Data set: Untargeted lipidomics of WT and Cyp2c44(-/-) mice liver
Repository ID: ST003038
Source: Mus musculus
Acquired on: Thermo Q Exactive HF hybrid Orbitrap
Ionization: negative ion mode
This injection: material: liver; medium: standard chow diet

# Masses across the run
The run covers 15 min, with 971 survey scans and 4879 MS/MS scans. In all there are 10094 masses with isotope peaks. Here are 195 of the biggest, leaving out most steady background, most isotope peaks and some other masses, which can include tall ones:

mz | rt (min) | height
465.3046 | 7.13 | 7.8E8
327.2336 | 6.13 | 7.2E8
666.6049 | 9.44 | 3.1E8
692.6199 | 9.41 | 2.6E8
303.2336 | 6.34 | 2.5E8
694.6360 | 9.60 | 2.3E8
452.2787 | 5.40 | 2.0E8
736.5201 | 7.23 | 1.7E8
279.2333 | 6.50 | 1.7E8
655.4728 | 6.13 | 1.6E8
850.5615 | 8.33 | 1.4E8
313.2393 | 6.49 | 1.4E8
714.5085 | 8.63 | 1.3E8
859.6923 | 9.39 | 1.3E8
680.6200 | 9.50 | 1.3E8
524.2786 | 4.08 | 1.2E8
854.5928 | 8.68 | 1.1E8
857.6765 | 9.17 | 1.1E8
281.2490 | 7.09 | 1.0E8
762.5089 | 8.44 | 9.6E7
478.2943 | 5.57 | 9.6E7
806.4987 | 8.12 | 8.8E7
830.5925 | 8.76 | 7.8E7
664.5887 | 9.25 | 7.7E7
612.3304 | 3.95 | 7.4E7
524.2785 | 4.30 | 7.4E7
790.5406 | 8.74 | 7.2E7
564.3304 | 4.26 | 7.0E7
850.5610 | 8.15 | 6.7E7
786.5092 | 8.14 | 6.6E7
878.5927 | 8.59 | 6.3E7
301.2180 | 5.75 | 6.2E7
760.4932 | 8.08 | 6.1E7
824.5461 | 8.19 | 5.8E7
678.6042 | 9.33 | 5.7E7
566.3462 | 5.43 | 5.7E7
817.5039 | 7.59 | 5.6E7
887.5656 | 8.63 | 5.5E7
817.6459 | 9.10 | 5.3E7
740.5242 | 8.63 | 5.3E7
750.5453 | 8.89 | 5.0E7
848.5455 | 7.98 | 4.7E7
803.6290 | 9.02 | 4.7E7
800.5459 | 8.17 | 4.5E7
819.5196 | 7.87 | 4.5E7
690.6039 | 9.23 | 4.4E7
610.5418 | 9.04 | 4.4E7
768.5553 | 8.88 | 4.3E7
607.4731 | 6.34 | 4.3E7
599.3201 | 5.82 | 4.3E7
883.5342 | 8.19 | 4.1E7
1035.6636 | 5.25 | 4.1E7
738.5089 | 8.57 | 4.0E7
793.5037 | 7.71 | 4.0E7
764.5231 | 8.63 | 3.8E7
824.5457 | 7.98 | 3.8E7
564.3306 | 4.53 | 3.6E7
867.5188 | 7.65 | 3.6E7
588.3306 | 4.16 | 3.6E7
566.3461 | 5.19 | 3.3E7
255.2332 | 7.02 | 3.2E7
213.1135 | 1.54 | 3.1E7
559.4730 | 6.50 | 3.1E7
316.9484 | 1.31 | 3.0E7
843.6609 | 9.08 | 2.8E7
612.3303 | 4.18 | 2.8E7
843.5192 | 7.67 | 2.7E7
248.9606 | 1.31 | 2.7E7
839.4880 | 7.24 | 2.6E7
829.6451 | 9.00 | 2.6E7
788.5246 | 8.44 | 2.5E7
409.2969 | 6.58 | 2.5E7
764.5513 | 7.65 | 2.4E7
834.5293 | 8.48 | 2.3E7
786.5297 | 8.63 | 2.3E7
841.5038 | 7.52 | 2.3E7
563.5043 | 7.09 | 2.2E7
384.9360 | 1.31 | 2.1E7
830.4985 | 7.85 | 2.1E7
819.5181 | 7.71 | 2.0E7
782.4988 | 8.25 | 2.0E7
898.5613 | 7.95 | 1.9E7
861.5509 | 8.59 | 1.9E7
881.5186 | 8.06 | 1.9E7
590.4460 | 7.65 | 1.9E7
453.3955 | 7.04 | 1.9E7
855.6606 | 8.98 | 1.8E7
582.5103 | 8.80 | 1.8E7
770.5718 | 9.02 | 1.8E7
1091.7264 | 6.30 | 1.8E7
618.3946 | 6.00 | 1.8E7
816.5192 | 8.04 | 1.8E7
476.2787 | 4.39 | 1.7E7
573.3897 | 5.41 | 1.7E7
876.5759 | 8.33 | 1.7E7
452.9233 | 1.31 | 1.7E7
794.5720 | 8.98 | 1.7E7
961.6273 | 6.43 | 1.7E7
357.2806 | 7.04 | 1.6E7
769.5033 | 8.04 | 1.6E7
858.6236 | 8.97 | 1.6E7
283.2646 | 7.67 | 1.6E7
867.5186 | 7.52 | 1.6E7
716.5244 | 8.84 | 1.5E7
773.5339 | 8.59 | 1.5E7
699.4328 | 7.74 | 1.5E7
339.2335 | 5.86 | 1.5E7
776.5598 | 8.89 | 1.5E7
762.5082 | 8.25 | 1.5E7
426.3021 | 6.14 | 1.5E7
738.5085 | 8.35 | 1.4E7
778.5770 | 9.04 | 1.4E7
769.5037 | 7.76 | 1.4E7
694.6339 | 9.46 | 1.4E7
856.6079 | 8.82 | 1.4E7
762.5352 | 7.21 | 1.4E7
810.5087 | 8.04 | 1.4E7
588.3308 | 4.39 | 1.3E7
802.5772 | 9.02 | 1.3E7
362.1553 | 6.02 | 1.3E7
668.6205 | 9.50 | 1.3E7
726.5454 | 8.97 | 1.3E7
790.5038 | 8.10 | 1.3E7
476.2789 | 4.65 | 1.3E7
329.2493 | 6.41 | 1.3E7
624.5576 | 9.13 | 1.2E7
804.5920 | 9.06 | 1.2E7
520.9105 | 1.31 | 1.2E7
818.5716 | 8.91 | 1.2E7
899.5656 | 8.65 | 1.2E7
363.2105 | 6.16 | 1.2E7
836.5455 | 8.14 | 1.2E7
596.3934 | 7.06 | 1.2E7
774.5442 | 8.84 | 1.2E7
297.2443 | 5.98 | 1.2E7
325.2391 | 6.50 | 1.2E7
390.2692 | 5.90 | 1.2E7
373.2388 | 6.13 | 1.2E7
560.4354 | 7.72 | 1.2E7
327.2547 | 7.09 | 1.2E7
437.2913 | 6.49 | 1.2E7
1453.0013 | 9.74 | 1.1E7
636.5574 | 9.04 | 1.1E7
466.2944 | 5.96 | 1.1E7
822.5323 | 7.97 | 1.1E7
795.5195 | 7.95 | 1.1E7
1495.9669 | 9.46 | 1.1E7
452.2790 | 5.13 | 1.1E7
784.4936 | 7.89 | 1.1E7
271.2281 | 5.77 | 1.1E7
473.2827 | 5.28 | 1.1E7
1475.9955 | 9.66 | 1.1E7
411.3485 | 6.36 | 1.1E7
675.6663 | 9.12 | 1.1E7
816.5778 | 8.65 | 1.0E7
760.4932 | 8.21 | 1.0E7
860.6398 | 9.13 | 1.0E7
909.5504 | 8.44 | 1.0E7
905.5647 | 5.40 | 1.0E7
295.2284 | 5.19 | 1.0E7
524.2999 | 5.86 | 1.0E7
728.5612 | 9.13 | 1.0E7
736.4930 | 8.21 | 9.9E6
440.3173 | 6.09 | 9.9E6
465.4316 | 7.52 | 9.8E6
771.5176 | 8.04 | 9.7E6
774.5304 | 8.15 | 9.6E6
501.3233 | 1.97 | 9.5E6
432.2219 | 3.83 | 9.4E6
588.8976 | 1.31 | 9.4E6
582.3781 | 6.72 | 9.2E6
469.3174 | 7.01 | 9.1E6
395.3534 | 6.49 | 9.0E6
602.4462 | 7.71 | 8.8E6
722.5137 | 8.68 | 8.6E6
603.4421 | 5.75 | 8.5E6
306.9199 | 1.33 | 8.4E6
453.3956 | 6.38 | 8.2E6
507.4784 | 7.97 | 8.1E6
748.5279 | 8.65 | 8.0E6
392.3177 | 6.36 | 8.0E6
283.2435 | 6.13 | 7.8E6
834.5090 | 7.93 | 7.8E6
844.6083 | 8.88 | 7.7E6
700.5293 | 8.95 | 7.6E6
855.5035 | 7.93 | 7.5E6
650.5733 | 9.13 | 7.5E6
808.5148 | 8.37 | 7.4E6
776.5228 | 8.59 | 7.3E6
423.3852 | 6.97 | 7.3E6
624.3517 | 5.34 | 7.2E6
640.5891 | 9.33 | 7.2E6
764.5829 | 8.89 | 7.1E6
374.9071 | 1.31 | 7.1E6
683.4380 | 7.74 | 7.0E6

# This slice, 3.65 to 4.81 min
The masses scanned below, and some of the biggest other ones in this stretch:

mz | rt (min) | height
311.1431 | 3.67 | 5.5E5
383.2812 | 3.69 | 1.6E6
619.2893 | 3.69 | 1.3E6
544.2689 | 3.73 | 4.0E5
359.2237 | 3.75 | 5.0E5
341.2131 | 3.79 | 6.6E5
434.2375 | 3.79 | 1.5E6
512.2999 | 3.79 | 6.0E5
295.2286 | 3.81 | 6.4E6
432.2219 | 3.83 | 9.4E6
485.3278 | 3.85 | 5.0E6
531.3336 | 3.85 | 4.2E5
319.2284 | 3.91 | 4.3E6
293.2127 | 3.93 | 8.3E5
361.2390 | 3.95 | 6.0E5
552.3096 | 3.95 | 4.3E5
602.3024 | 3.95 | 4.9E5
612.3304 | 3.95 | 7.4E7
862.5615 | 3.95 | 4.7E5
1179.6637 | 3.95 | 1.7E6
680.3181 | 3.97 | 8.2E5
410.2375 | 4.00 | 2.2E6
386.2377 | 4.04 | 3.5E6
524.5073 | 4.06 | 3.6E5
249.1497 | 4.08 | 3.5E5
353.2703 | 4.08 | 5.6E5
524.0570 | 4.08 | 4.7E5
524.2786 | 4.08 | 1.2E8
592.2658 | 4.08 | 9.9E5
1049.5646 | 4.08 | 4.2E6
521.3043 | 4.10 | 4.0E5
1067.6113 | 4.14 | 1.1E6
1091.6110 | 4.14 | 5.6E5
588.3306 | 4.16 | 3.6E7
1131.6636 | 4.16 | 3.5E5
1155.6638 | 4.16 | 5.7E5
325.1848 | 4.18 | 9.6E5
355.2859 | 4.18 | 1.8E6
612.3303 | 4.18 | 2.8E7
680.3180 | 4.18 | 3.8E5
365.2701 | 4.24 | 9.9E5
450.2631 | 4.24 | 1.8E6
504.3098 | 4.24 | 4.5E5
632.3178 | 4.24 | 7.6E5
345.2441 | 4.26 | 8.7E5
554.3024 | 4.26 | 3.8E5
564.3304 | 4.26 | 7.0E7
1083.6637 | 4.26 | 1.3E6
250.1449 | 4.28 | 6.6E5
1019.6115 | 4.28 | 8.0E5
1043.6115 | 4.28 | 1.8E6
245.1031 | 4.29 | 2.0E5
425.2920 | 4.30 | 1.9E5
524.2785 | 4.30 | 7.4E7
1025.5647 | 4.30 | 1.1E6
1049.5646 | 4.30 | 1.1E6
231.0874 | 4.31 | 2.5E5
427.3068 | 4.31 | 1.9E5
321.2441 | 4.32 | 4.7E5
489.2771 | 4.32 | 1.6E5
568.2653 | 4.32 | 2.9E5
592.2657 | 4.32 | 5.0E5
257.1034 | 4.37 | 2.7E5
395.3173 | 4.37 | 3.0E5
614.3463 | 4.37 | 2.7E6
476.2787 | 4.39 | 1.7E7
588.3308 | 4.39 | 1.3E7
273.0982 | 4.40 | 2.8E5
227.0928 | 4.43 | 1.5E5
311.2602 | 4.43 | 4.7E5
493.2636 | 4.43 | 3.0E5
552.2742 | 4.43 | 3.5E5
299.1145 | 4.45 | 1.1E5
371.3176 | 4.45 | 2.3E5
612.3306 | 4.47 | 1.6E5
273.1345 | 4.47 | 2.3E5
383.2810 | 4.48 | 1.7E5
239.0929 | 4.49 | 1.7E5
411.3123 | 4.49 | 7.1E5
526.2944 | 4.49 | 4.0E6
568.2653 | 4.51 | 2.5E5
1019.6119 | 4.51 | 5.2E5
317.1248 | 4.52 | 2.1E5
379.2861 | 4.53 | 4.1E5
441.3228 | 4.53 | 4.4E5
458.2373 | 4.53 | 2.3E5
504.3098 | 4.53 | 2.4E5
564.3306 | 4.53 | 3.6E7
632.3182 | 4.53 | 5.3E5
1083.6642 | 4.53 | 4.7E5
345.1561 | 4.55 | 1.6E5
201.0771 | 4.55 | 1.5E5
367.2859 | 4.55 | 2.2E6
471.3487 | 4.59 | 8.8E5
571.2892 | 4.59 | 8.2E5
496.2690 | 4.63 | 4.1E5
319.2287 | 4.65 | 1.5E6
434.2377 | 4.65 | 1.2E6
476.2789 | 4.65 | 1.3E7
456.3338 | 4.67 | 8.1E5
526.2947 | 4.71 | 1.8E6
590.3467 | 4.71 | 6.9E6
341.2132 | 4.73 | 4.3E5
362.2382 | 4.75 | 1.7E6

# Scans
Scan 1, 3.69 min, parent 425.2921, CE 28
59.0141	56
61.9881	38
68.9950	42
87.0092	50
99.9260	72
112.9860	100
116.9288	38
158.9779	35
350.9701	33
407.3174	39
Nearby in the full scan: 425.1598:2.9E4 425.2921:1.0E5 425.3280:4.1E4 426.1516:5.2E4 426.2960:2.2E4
Fragments with one fitting formula: 87.0092 C3H3O3-, 59.0141 C2H3O2-. No formula scored well. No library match. The spectrum may be mixed.

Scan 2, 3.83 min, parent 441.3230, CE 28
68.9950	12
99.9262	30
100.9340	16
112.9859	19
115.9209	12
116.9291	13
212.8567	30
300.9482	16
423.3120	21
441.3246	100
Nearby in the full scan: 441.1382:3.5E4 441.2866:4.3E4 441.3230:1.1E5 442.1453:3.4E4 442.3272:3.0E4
Ion formula probably C25H45O6-. A better scan would help confirm this. Much of the strong signal is not assigned to this ion. The spectrum may be mixed.

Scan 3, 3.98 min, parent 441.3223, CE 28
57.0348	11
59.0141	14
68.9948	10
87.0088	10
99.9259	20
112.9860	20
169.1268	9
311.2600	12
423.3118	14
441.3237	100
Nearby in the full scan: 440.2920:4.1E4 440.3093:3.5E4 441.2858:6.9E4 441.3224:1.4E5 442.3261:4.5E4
Ion formula probably C25H45O6-. A better scan would help confirm this. The spectrum may be mixed.

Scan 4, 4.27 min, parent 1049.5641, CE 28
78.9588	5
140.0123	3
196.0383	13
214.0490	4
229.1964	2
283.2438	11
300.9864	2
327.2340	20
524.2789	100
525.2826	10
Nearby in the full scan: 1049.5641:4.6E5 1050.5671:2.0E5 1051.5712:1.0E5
Ion formula probably C54H87N2O14P2-. Much of the strong signal is not assigned to this ion.

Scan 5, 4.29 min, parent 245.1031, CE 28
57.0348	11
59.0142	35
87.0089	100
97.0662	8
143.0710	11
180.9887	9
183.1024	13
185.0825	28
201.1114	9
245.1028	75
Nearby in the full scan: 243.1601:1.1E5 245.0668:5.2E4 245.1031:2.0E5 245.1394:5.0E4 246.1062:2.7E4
Composition C11H17O6-; not identified further.
Peaks: 57.0348 C3H5O-; 59.0142 C2H3O2-; 87.0089 C3H3O3-; 97.0662 C6H9O-; 143.0710 C7H11O3-; 183.1024 C10H15O3- (loss of CH2O3); 185.0825 C9H13O4- (loss of C2H4O2); 245.1028 precursor

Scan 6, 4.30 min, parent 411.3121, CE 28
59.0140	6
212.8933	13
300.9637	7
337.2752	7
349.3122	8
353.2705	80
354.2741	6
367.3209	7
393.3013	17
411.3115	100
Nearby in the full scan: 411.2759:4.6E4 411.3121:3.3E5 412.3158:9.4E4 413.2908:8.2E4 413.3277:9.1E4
Composition C24H43O5-; not identified further.
Peaks: 59.0140 C2H3O2-; 337.2752 C21H37O3- (loss of C3H6O2); 349.3122 C23H41O2- (loss of CH2O3); 353.2705 C21H37O4- (loss of C3H6O); 367.3209 C23H43O3- (loss of CO2); 393.3013 C24H41O4- (loss of H2O); 411.3115 precursor

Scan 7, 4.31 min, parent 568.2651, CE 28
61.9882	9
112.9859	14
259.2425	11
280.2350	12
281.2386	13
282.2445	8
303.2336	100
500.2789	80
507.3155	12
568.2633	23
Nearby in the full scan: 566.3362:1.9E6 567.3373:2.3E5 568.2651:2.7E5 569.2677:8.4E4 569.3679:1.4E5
No formula scored well. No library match.

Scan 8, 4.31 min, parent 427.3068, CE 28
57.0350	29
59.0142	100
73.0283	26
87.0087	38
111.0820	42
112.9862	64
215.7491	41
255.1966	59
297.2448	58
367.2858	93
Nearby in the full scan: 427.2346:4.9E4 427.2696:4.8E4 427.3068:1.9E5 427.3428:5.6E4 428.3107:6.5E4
Mass differences fit C2H4O2 to 367.2858. Fragments with one fitting formula: 111.0820 C7H11O-, 87.0087 C3H3O3-, 59.0142 C2H3O2-, 57.0350 C3H5O-. No formula scored well. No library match.

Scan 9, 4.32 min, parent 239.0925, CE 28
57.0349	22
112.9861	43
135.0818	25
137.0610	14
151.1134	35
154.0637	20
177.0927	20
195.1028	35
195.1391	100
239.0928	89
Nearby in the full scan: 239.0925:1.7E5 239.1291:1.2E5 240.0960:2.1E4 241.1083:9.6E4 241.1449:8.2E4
Composition C12H15O5-; not identified further.
Peaks: 57.0349 C3H5O-; 135.0818 C9H11O-; 137.0610 C8H9O2-; 151.1134 C10H15O- (loss of C2O4); 154.0637 C8H10O3-•; 177.0927 C11H13O2- (loss of CH2O3); 195.1028 C11H15O3- (loss of CO2); 239.0928 precursor

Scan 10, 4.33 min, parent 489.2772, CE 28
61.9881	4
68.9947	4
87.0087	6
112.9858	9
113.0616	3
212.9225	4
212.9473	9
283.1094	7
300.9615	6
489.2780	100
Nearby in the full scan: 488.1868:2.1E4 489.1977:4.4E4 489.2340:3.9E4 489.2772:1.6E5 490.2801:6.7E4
Fragments with one fitting formula: 113.0616 C6H9O2-, 87.0087 C3H3O3-. No formula scored well. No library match.

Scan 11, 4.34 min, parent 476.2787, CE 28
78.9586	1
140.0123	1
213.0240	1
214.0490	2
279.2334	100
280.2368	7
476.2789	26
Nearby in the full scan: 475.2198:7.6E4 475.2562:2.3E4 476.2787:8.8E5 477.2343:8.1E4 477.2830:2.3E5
lysophosphatidylethanolamine; LPE 18:2; C23H44NO7P; [M-H]-. The chain is known only by its carbons and double bonds.
Peaks: 279.2334 C18H31O2-; 476.2789 precursor

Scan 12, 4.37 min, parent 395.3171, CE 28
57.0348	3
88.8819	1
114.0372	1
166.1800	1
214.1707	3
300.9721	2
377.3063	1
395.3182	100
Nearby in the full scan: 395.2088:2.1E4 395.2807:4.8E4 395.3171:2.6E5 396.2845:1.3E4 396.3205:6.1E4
Ion formula probably C24H43O4-.

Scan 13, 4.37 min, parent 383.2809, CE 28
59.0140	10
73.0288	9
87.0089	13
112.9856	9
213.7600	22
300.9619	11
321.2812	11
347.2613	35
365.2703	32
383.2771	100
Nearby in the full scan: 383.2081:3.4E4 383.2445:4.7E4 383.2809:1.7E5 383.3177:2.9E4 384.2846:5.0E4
Mass differences fit H2O to 365.2703. Fragments with one fitting formula: 87.0089 C3H3O3-, 59.0140 C2H3O2-. No formula scored well. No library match.

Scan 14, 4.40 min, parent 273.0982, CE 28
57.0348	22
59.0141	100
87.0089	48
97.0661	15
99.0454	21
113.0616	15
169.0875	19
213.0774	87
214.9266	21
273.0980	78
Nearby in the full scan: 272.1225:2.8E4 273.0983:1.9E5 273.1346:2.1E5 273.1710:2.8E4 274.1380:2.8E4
Composition C12H17O7-; not identified further.
Peaks: 57.0348 C3H5O-; 59.0141 C2H3O2-; 87.0089 C3H3O3-; 97.0661 C6H9O-; 99.0454 C5H7O2-; 113.0616 C6H9O2-; 169.0875 C9H13O3-; 213.0774 C10H13O5- (loss of C2H4O2); 273.0980 precursor

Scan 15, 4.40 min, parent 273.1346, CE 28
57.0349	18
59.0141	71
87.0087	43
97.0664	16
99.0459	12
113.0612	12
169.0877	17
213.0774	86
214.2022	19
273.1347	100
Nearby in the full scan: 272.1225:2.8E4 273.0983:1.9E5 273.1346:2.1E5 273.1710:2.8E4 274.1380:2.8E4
Composition C13H21O6-; not identified further.
Peaks: 57.0349 C3H5O-; 59.0141 C2H3O2-; 87.0087 C3H3O3-; 97.0664 C6H9O-; 99.0459 C5H7O2-; 113.0612 C6H9O2-; 169.0877 C9H13O3-; 213.0774 C10H13O5- (loss of C3H8O); 273.1347 precursor

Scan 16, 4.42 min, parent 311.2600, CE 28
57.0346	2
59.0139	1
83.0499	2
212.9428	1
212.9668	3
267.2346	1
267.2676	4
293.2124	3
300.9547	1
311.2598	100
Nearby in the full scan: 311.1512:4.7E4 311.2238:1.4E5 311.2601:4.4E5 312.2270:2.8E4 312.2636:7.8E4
Ion formula probably C19H35O3-.

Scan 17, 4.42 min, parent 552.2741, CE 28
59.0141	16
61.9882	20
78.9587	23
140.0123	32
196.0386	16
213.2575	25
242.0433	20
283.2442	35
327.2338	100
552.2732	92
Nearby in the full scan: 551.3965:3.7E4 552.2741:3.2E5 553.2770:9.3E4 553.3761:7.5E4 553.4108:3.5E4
Fragments with one fitting formula: 59.0141 C2H3O2-. No formula scored well. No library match.

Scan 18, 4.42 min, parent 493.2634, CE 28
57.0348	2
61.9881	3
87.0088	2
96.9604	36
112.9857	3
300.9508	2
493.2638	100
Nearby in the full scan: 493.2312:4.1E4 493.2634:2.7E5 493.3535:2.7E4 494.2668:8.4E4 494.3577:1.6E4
C27H41O6S-; most likely C27H42O6S as [M-H]-. No structure assigned. Likely class: Steroids and steroid derivatives.
Possible structures for C27H42O6S [M-H]- (probability): CC(C)=CC(=O)CC(C)C1CCC2C3CC(O)C4CC(OS(=O)(=O)O)CCC4(C)C3=CCC12C 22%; CC(C)=CCCC(C)C1CCC2C3CC=C4CC(OS(=O)(=O)O)CCC4(C(=O)O)C3CCC12C 8%; CC(C=CCC(C)C1CCC2C3=CC(=O)C4CC(O)CCC4(C)C3CCC21C)COS(=O)(=O)O 4%; none of these 66%
Peaks: 57.0348 C3H5O-; 87.0088 C3H3O3-; 96.9604 HO4S-; 493.2638 precursor

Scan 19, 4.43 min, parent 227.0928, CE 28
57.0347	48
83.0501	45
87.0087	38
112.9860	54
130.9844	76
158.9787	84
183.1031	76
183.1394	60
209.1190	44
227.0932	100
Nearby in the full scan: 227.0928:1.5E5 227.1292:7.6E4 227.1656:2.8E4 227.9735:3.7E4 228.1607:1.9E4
Ion formula probably C11H15O5-.

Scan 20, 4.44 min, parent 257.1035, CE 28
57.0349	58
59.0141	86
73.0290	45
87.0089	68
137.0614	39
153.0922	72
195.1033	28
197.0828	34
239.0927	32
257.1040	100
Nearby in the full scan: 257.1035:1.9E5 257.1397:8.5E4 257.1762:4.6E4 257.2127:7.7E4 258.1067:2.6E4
Composition C12H17O6-; not identified further.
Peaks: 57.0349 C3H5O-; 59.0141 C2H3O2-; 73.0290 C3H5O2-; 87.0089 C3H3O3-; 137.0614 C8H9O2-; 153.0922 C9H13O2-; 195.1033 C11H15O3- (loss of CH2O3); 197.0828 C10H13O4- (loss of C2H4O2); 239.0927 C12H15O5- (loss of H2O); 257.1040 precursor

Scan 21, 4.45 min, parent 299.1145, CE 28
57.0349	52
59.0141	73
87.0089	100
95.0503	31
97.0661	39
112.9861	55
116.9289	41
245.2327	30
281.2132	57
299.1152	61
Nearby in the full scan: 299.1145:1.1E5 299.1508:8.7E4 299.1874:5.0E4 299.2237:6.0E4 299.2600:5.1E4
Ion formula probably C14H19O7-. This ion alone may not settle the call. The spectrum may be mixed.
Peaks: 57.0349 C3H5O-; 59.0141 C2H3O2-; 87.0089 C3H3O3-; 95.0503 C6H7O-; 97.0661 C6H9O-; 299.1152 precursor

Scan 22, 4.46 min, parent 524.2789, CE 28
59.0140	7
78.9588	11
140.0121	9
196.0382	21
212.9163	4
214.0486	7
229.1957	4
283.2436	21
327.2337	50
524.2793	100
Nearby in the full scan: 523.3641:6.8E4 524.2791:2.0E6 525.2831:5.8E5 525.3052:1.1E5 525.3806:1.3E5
Lipid: LPE 22:6 (C27H44NO7P, [M-H]-). The chain is known only by its carbons and double bonds.
Peaks: 59.0140 C2H3O2-; 78.9588 O3P-; 140.0121 C2H7NO4P-; 196.0382 C5H11NO5P-; 214.0486 C5H13NO6P-; 229.1957 C17H25-; 283.2436 C21H31-; 327.2337 C22H31O2-; 524.2793 precursor

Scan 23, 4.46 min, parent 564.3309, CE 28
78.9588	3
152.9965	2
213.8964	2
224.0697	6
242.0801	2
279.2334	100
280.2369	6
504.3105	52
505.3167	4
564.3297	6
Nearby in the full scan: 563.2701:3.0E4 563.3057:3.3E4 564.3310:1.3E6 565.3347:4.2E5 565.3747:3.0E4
LPC 18:2, C26H50NO7P, [M+HCOO]-; lysophosphatidylcholine by its class-specific fragments. Double-bond position and branching are not determined.
Peaks: 224.0697 C7H15NO5P-; 279.2334 C18H31O2-; 504.3105 C25H47NO7P- (loss of C2H4O2); 564.3297 precursor

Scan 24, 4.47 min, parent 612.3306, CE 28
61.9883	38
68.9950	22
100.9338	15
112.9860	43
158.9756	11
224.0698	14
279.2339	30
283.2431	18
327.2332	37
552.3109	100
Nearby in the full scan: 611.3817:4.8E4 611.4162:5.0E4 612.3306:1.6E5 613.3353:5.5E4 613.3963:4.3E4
LPC 22:6, C30H50NO7P, [M+HCOO]-; lysophosphatidylcholine by its class-specific fragments. The chain is known only by its carbons and double bonds.
Peaks: 224.0698 C7H15NO5P-; 279.2339 C18H31O2-; 283.2431 C21H31-; 327.2332 C22H31O2-; 552.3109 C29H47NO7P- (loss of C2H4O2)

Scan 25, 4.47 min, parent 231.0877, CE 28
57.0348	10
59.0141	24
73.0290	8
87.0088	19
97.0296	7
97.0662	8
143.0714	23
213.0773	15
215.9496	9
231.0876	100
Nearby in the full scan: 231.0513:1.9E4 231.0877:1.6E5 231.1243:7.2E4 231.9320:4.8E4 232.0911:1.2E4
Composition C10H15O6-; not identified further.
Peaks: 57.0348 C3H5O-; 59.0141 C2H3O2-; 73.0290 C3H5O2-; 87.0088 C3H3O3-; 97.0296 C5H5O2-; 97.0662 C6H9O-; 143.0714 C7H11O3- (loss of C3H4O3); 213.0773 C10H13O5- (loss of H2O); 231.0876 precursor

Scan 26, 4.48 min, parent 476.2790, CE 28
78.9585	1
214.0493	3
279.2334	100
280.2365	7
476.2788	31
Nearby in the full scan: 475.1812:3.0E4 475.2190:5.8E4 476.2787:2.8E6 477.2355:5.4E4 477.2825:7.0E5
C23H43NO7P-; most likely C23H44NO7P as [M-H]-. No structure assigned. Likely class: Glycerophospholipids.
Peaks: 279.2334 C18H31O2-; 476.2788 precursor

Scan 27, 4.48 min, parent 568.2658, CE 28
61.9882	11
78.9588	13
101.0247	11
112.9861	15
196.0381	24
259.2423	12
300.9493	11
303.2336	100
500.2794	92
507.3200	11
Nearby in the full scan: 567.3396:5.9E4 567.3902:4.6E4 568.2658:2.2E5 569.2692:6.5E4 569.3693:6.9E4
Fragments with one fitting formula: 101.0247 C4H5O3-. No formula scored well. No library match.

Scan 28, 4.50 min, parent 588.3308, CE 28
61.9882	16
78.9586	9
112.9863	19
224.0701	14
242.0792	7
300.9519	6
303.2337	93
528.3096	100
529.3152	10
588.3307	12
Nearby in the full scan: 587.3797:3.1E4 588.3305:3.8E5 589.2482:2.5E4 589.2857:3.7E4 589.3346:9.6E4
[M+HCOO]- of LPC 20:4, C28H50NO7P (rule-based lipid annotation). Double-bond position and branching are not determined.
Peaks: 78.9586 O3P-; 224.0701 C7H15NO5P-; 303.2337 C20H31O2-; 528.3096 C27H47NO7P- (loss of C2H4O2); 588.3307 precursor

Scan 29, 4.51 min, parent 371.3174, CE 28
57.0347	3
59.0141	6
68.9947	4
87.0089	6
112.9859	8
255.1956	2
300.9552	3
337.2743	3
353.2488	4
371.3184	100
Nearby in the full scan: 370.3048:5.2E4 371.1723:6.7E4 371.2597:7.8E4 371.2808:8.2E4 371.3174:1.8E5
Ion formula probably C22H43O4-. The spectrum may be mixed.

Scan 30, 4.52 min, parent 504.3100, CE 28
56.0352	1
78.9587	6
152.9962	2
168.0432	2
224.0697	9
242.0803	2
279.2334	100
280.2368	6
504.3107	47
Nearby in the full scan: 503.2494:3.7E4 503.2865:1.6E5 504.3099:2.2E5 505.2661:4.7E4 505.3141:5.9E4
Appears at about the same time as scan 23, which has this ion among its fragments, so it may be a piece broken off in the ion source. From this scan alone: Composition C25H47NO7P-; not identified further. Likely class: Glycerophospholipids.
Peaks: 78.9587 O3P-; 224.0697 C7H15NO5P-; 279.2334 C18H31O2-; 504.3107 precursor

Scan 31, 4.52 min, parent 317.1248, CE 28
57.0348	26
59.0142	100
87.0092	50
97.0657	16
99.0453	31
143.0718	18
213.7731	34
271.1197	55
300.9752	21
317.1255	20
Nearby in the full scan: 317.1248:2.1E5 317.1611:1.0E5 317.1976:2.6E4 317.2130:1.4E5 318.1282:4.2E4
Composition C14H21O8-; not identified further.
Peaks: 57.0348 C3H5O-; 59.0142 C2H3O2-; 87.0092 C3H3O3-; 97.0657 C6H9O-; 99.0453 C5H7O2-; 143.0718 C7H11O3-; 271.1197 C13H19O6- (loss of CH2O2); 317.1255 precursor

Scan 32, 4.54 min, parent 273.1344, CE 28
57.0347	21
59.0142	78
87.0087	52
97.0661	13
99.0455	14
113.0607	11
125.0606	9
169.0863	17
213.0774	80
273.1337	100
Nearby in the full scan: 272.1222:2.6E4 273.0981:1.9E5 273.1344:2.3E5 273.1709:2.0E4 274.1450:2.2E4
Composition C13H21O6-; not identified further.
Peaks: 57.0347 C3H5O-; 59.0142 C2H3O2-; 87.0087 C3H3O3-; 97.0661 C6H9O-; 99.0455 C5H7O2-; 113.0607 C6H9O2-; 125.0606 C7H9O2-; 169.0863 C9H13O3-; 213.0774 C10H13O5- (loss of C3H8O); 273.1337 precursor

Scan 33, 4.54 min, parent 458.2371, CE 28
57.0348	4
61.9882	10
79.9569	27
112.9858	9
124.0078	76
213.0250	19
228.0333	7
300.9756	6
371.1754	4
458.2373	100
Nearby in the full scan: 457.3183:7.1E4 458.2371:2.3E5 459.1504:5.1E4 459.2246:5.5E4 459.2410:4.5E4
Fragments with one fitting formula: 57.0348 C3H5O-. Formula candidates: C26H36NO4S-, score 0.31. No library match.

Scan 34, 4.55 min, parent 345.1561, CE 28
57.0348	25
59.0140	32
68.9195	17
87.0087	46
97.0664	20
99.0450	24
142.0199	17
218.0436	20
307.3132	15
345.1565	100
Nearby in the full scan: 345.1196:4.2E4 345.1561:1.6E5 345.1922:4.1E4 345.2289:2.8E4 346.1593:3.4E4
Ion formula probably C16H25O8-.
Peaks: 57.0348 C3H5O-; 59.0140 C2H3O2-; 87.0087 C3H3O3-; 97.0664 C6H9O-; 99.0450 C5H7O2-; 218.0436 C8H10O7-•; 345.1565 precursor

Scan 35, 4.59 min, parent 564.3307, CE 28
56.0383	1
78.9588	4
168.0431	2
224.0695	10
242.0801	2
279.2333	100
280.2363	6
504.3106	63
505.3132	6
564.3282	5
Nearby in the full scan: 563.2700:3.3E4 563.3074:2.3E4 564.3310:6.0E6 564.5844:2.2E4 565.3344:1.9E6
lysophosphatidylcholine; LPC 18:2; C26H50NO7P; [M+HCOO]-. The chain is known only by its carbons and double bonds.
Peaks: 224.0695 C7H15NO5P-; 279.2333 C18H31O2-; 504.3106 C25H47NO7P- (loss of C2H4O2); 564.3282 precursor

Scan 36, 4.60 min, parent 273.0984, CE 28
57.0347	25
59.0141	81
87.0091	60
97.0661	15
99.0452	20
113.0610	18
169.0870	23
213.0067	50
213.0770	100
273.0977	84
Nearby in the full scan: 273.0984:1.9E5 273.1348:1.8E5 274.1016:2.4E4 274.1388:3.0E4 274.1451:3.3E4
Composition C12H17O7-; not identified further.
Peaks: 57.0347 C3H5O-; 59.0141 C2H3O2-; 87.0091 C3H3O3-; 97.0661 C6H9O-; 99.0452 C5H7O2-; 113.0610 C6H9O2-; 169.0870 C9H13O3-; 213.0770 C10H13O5- (loss of C2H4O2); 273.0977 precursor

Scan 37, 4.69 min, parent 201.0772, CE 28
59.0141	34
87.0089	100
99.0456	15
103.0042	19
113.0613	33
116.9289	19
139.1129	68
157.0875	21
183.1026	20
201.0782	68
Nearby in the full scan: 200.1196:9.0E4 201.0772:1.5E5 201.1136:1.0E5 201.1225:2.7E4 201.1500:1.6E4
Ion formula probably C9H13O5-. The spectrum may be mixed.
Peaks: 59.0141 C2H3O2-; 87.0089 C3H3O3-; 99.0456 C5H7O2-; 103.0042 C3H3O4- (loss of C6H10O); 113.0613 C6H9O2- (loss of C3H4O3); 157.0875 C8H13O3- (loss of CO2); 201.0782 precursor

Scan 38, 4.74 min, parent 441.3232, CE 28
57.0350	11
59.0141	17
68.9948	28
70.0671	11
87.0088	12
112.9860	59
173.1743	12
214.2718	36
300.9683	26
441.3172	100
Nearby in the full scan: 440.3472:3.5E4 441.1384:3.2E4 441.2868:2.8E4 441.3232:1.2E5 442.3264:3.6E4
Fragments with one fitting formula: 87.0088 C3H3O3-, 59.0141 C2H3O2-, 57.0350 C3H5O-. No formula scored well. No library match. The spectrum may be mixed.

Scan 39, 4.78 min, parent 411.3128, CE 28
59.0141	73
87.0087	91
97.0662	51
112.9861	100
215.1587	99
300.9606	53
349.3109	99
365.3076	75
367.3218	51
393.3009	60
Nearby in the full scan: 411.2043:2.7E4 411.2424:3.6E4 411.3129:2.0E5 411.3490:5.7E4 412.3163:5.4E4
Ion formula probably C24H43O5-. A better scan would help confirm this. The spectrum may be mixed.
Peaks: 59.0141 C2H3O2-; 87.0087 C3H3O3-; 97.0662 C6H9O-; 349.3109 C23H41O2- (loss of CH2O3); 365.3076 C23H41O3- (loss of CH2O2); 367.3218 C23H43O3- (loss of CO2); 393.3009 C24H41O4- (loss of H2O)

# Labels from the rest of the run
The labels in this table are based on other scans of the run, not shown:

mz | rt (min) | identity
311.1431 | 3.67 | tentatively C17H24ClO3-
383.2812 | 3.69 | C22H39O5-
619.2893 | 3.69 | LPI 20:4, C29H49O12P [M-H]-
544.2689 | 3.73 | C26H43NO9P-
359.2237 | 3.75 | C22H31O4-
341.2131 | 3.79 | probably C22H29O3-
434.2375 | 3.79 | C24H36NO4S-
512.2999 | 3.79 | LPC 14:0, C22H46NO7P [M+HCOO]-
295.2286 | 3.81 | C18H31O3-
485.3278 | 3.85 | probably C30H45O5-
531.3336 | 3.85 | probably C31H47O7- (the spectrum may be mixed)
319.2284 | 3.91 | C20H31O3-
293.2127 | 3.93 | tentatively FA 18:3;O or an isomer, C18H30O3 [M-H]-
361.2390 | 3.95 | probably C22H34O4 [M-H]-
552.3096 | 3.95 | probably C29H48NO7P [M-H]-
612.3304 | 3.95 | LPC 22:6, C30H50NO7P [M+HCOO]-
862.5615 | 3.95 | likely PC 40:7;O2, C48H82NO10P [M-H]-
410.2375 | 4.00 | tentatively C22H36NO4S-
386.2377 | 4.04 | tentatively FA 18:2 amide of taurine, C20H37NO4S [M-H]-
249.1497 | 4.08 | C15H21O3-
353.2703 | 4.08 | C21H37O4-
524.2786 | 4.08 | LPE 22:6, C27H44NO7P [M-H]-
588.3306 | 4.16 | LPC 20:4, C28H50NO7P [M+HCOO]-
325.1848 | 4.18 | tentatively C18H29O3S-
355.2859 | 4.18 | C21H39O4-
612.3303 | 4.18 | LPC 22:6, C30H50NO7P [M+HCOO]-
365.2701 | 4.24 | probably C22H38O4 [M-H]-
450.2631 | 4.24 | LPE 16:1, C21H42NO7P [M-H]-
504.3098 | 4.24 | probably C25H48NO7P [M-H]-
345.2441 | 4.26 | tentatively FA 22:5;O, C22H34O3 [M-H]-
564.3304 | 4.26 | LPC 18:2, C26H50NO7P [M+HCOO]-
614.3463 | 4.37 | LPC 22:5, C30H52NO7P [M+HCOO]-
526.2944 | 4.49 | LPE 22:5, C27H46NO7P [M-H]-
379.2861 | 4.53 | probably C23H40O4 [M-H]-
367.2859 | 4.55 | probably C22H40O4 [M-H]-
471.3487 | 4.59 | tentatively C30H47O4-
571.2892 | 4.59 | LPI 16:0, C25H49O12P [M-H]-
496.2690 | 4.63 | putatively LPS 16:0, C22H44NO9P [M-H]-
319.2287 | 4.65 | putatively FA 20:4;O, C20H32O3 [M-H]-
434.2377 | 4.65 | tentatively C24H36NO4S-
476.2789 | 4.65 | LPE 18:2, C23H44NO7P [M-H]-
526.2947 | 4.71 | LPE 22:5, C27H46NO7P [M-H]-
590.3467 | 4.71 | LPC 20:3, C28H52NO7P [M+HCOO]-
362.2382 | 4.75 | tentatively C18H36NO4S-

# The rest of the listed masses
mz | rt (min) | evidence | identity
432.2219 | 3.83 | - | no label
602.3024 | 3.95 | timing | probably [M+Cl]- of the molecule that gives 612.3304 (LPC 22:6)
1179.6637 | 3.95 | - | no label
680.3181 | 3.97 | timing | probably [M+HCOO+HCOONa]- of the molecule that gives 612.3304 (LPC 22:6)
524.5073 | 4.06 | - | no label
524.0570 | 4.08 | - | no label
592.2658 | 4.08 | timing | probably [M-H+HCOONa]- of the molecule that gives 524.2786 (LPE 22:6)
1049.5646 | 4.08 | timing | probably [2M-H]- of the molecule that gives 524.2786 (LPE 22:6)
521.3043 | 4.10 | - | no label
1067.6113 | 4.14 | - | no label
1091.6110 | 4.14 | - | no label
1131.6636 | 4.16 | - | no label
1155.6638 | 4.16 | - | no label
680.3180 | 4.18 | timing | probably [M+HCOO+HCOONa]- of the molecule that gives 612.3303 (LPC 22:6)
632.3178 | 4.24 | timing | probably [M+HCOO+HCOONa]- of the molecule that gives 564.3304 (LPC 18:2)
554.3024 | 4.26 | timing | probably [M+Cl]- of the molecule that gives 564.3304 (LPC 18:2)
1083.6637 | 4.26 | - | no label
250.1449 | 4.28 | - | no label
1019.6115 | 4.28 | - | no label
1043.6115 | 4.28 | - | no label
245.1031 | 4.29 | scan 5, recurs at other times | C11H17O6- (perhaps background, or a peak's tail)
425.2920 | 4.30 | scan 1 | no label
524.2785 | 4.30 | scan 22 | LPE 22:6, C27H44NO7P [M-H]-
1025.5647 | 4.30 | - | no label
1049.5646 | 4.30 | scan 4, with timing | probably [2M-H]- of the molecule that gives 524.2785 (LPE 22:6)
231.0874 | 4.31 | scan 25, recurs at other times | C10H15O6- (perhaps background, or a peak's tail)
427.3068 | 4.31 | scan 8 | no label
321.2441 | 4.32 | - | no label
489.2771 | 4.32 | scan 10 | no label
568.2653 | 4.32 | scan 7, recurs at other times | no label (perhaps background, or a peak's tail)
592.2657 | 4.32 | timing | probably [M-H+HCOONa]- of the molecule that gives 524.2785 (LPE 22:6)
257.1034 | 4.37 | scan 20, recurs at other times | C12H17O6- (perhaps background, or a peak's tail)
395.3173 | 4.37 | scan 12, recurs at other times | tentatively C24H43O4- (perhaps background, or a peak's tail)
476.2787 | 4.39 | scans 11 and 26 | LPE 18:2, C23H44NO7P [M-H]-
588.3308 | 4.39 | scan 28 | LPC 20:4, C28H50NO7P [M+HCOO]-
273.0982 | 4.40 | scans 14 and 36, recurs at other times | C12H17O7- (perhaps background, or a peak's tail)
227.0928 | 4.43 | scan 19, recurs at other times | tentatively C11H15O5- (perhaps background, or a peak's tail)
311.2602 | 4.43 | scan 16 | tentatively C19H35O3-
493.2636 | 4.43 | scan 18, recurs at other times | probably C27H42O6S [M-H]- (perhaps background, or a peak's tail)
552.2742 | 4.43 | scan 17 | no label
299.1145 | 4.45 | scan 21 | tentatively C14H19O7- (the spectrum may be mixed)
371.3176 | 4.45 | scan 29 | tentatively C22H43O4- (the spectrum may be mixed)
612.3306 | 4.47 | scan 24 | LPC 22:6, C30H50NO7P [M+HCOO]-
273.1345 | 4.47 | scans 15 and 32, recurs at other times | C13H21O6- (perhaps background, or a peak's tail)
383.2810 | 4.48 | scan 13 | no label
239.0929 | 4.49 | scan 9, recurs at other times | C12H15O5- (perhaps background, or a peak's tail)
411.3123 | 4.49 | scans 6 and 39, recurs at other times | C24H43O5- (perhaps background, or a peak's tail)
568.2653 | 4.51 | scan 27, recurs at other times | no label (perhaps background, or a peak's tail)
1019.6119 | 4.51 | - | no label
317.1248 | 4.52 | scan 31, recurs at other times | C14H21O8- (perhaps background, or a peak's tail)
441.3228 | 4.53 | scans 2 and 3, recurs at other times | tentatively C25H45O6- (the spectrum may be mixed) (perhaps background, or a peak's tail)
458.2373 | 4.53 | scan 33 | no label
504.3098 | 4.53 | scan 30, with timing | C25H47NO7P-, probably an in-source fragment of the molecule that gives 564.3306 (LPC 18:2)
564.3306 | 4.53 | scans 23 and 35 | LPC 18:2, C26H50NO7P [M+HCOO]-
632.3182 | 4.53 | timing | probably [M+HCOO+HCOONa]- of the molecule that gives 564.3306 (LPC 18:2)
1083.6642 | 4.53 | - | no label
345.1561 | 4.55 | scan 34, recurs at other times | tentatively C16H25O8- (perhaps background, or a peak's tail)
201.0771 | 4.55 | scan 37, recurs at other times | tentatively C9H13O5- (the spectrum may be mixed) (perhaps background, or a peak's tail)
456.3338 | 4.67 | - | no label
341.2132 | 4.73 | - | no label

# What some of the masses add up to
- At 3.95 min, 3 masses probably come from one molecule, LPC 22:6 (C30H50NO7P): 612.3304 [M+HCOO]-, 602.3024 [M+Cl]- and 680.3181 [M+HCOO+HCOONa]-.
- At 4.08 min, 3 masses probably come from one molecule, LPE 22:6 (C27H44NO7P): 524.2786 [M-H]-, 592.2658 [M-H+HCOONa]- and 1049.5646 [2M-H]-.
- At 4.18 min, 2 masses probably come from one molecule, LPC 22:6 (C30H50NO7P): 612.3303 [M+HCOO]- and 680.3180 [M+HCOO+HCOONa]-.
- At 4.26 min, 3 masses probably come from one molecule, LPC 18:2 (C26H50NO7P): 564.3304 [M+HCOO]-, 554.3024 [M+Cl]- and 632.3178 [M+HCOO+HCOONa]-.
- At 4.30 min, 3 masses probably come from one molecule, LPE 22:6 (C27H44NO7P): 524.2785 [M-H]-, 592.2657 [M-H+HCOONa]- and 1049.5646 [2M-H]-.
- At 4.53 min, 3 masses probably come from one molecule, LPC 18:2 (C26H50NO7P): 564.3306 [M+HCOO]-, 632.3182 [M+HCOO+HCOONa]- and 504.3098 fragment.